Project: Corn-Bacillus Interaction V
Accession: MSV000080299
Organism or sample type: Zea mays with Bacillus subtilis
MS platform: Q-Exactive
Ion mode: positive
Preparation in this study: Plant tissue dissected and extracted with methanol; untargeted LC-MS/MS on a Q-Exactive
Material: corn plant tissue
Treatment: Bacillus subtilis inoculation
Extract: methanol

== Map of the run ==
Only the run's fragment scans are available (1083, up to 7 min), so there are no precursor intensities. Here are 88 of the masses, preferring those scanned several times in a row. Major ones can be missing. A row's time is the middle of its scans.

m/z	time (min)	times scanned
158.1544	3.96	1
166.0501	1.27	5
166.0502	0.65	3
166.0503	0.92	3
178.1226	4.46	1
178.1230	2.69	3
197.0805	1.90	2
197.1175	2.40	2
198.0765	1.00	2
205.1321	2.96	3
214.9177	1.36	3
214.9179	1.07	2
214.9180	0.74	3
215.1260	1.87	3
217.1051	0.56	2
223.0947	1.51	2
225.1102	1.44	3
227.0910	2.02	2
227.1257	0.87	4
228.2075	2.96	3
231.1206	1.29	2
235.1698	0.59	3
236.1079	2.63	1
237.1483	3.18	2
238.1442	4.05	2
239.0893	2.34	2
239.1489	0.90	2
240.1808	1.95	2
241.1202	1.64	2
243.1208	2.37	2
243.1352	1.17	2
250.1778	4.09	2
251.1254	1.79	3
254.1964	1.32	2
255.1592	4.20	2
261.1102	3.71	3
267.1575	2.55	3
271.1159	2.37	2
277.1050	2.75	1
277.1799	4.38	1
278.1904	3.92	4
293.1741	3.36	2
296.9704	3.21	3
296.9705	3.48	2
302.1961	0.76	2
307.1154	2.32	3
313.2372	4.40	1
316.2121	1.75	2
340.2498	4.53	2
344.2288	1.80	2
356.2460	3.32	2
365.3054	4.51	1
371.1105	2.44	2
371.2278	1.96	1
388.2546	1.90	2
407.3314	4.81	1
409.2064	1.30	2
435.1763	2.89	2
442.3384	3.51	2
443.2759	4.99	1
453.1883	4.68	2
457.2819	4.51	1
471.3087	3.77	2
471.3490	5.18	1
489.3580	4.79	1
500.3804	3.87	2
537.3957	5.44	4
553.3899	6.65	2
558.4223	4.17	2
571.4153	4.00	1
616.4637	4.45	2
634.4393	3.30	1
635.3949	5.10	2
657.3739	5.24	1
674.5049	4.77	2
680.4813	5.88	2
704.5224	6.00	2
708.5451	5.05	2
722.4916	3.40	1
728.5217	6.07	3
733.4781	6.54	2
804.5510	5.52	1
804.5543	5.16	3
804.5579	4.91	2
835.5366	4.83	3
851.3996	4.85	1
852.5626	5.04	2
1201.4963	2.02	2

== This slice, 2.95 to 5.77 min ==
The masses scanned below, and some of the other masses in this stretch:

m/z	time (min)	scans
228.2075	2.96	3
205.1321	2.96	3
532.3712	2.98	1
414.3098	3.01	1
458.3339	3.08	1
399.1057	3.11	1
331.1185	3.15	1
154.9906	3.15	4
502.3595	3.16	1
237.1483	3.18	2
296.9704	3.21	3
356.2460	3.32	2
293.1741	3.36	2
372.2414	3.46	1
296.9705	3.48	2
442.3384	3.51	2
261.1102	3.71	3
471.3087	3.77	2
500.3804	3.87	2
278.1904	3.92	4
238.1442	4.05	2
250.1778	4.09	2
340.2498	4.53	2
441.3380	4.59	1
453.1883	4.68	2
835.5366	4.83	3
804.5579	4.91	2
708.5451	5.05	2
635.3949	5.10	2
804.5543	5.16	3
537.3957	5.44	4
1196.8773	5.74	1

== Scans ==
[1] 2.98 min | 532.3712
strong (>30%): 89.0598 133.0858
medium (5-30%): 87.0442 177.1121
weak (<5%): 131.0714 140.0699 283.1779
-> Likely formula C24H50O11 ([M+NH4]+, ion C24H54NO11+). (p = 0.96).
Annotated peaks: 87.0442 = C4H7O2+; 89.0598 = C4H9O2+; 133.0858 = C6H13O3+; 177.1121 = C8H17O4+
Candidates for C24H50O11 [M+NH4]+, with the chance of each: CC(CO)OCC(C)OCC(C)OCC(C)OCCOCCOCCOCCOCCOCCO (in silico) (8%); CCCCOCCOCCOCCOCCOCCOCCOCCOCCOCCOCCO (8%); CCC(C)OCCOCCOCCOCCOCCOCCOCCOCCOCCOCCO (4%); not listed (80%)

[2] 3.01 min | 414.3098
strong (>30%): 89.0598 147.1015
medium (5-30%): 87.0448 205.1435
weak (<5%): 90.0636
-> Likely formula C19H40O8 ([M+NH4]+, ion C19H44NO8+). (p = 0.95). Class: Organooxygen compounds.
Annotated peaks: 87.0448 = C4H7O2+; 89.0598 = C4H9O2+; 147.1015 = C7H15O3+; 205.1435 = C10H21O4+

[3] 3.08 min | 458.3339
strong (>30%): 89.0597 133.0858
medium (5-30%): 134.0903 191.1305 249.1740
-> Likely formula C21H44O9 ([M+NH4]+, ion C21H48NO9+). (p = 0.95).
Annotated peaks: 89.0597 = C4H9O2+; 133.0858 = C6H13O3+; 191.1305 = C12H17NO+•
Candidates for C21H44O9 [M+NH4]+, with the chance of each: CC(CO)OCC(C)OCC(C)OCC(C)OCC(C)OCCOCCOCCO (in silico) (9%); CC(O)COC(C)COC(C)COC(C)COC(C)COCCOCCOCCO (in silico) (4%); not listed (87%)

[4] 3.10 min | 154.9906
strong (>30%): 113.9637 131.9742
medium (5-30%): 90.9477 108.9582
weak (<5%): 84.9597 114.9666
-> Reads as inorganic or metal-containing ion. (p = 0.80)

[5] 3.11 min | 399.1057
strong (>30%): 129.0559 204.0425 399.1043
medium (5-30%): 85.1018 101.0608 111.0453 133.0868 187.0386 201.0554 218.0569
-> Tentative composition C19H20NaO8+. (p = 0.51).
Annotated peaks: 85.1018 = C6H13+; 133.0868 = C6H13O3+; 187.0386 = C11H7O3+; 201.0554 = C12H9O3+ loss of C7H11NaO5; 204.0425 = C11H8O4+•; 218.0569 = C12H10O4+•; 399.1043 = C19H20NaO8+ (precursor)

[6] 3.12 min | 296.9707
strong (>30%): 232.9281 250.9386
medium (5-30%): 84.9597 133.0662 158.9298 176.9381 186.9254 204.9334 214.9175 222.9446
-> Reads as inorganic or metal-containing ion. (p = 0.80)

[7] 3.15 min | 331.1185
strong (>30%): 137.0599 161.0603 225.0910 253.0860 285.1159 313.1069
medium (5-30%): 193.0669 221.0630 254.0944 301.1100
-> Likely formula C18H18O6 ([M+H]+, ion C18H19O6+). (p = 0.97).
Annotated peaks: 137.0599 = C8H9O2+ loss of C10H10O4; 161.0603 = C10H9O2+ loss of C8H10O4; 225.0910 = C15H13O2+ loss of C3H6O4; 253.0860 = C16H13O3+ loss of C2H6O3; 254.0944 = C16H14O3+•; 313.1069 = C18H17O5+ loss of H2O
Candidates for C18H18O6 [M+H]+, with the chance of each: Ficusal, COc1cc(C2Oc3c(OC)cc(C=O)cc3C2CO)ccc1O (34%); COc1cc(O)cc(C2Oc3c(OC)cc(C=O)cc3C2CO)c1 (5%); 3,4-bis(4-hydroxy-3-methoxyphenyl)oxolan-2-one, COc1cc(C2COC(=O)C2c2ccc(O)c(OC)c2)ccc1O (5%); not listed (56%)

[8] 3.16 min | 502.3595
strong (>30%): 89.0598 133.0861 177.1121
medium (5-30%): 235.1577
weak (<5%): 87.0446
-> Likely formula C23H48O10 ([M+NH4]+, ion C23H52NO10+). (p = 0.92). Class: Organooxygen compounds.
Annotated peaks: 87.0446 = C4H7O2+; 89.0598 = C4H9O2+; 133.0861 = C6H13O3+; 177.1121 = C8H17O4+
Candidates for C23H48O10 [M+NH4]+, with the chance of each: CC(CO)OCC(C)OCC(C)OCC(C)OCC(C)OCCOCCOCCOCCO (in silico) (9%); CC(O)COC(C)COC(C)COC(C)COC(C)COCCOCCOCCOCCO (in silico) (8%); not listed (83%)

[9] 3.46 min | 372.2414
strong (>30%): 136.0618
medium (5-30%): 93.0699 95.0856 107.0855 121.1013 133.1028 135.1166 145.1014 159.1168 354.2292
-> Neutral losses: H2O to 354.2292. By mass alone: 159.1168 C12H15+, 145.1014 C11H13+, 136.0618 C5H6N5+, 135.1166 C10H15+, 121.1013 C9H13+, 107.0855 C8H11+, 95.0856 C7H11+, 93.0699 C7H9+. Often a marker: 136.0618 (protonated adenine); isomers are possible.

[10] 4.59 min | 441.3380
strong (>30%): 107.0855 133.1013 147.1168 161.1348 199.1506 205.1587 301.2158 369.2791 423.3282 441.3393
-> Neutral losses: H2O to 423.3282. By mass alone: 147.1168 C11H15+, 133.1013 C10H13+, 107.0855 C8H11+.

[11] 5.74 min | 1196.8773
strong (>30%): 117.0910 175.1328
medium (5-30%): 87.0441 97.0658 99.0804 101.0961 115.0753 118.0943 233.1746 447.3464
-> [M+NH4]+ of C60H122O21; best candidate, uncertain: CC(O)COC(C)COC(C)COC(C)COC(C)COC(C)COC(C)COC(C)COC(C)COC(C)COC(C)COC(C)COC(C)COC(C)COC(C)COC(C)COC(C)COC(C)COC(C)COC(C)CO. (p = 0.66).
Annotated peaks: 87.0441 = C4H7O2+; 99.0804 = C6H11O+; 101.0961 = C6H13O+; 115.0753 = C6H11O2+; 117.0910 = C6H13O2+; 175.1328 = C9H19O3+; 233.1746 = C12H25O4+; 447.3464 = C28H47O4+
Candidates for C60H122O21 [M+NH4]+, with the chance of each: CC(O)COC(C)COC(C)COC(C)COC(C)COC(C)COC(C)COC(C)COC(C)COC(C)COC(C)COC(C)COC(C)COC(C)COC(C)COC(C)COC(C)COC(C)COC(C)COC(C)CO (66%); not listed (34%)

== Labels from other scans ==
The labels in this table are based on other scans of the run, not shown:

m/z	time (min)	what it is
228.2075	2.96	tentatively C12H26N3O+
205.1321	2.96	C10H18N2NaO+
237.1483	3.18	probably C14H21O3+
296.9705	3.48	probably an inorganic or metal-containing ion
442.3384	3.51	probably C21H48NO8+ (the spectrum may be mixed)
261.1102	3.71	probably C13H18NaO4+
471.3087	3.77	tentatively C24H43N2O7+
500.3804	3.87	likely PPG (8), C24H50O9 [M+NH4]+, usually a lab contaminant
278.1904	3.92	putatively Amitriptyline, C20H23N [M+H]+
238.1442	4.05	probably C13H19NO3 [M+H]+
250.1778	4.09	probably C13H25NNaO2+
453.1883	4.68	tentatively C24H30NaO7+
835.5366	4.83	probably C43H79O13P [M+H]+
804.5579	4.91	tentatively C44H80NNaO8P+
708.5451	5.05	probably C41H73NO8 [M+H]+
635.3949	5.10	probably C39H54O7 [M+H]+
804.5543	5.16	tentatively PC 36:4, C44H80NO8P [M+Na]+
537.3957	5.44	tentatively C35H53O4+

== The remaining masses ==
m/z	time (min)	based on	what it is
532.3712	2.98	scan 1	probably C24H50O11 [M+NH4]+, in a PEG-type series, so probably a contaminant
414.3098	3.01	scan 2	probably C19H40O8 [M+NH4]+
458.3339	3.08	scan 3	probably C21H44O9 [M+NH4]+, in a PEG-type series, so probably a contaminant
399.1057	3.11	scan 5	tentatively C19H20NaO8+
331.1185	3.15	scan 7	probably C18H18O6 [M+H]+
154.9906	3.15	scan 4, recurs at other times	probably an inorganic or metal-containing ion (perhaps background, or a peak's tail)
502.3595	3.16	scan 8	probably C23H48O10 [M+NH4]+, in a PEG-type series, so probably a contaminant
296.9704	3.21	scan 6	probably an inorganic or metal-containing ion
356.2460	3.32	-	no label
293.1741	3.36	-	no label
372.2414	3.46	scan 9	no label
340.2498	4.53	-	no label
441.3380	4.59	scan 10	no label
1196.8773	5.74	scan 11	tentatively CC(O)COC(C)COC(C)COC(C)COC(C)COC(C)COC(C)COC(C)COC(C)COC(C)COC(C)COC(C)COC(C)COC(C)COC(C)COC(C)COC(C)COC(C)COC(C)COC(C)CO, C60H122O21 [M+NH4]+, usually a lab contaminant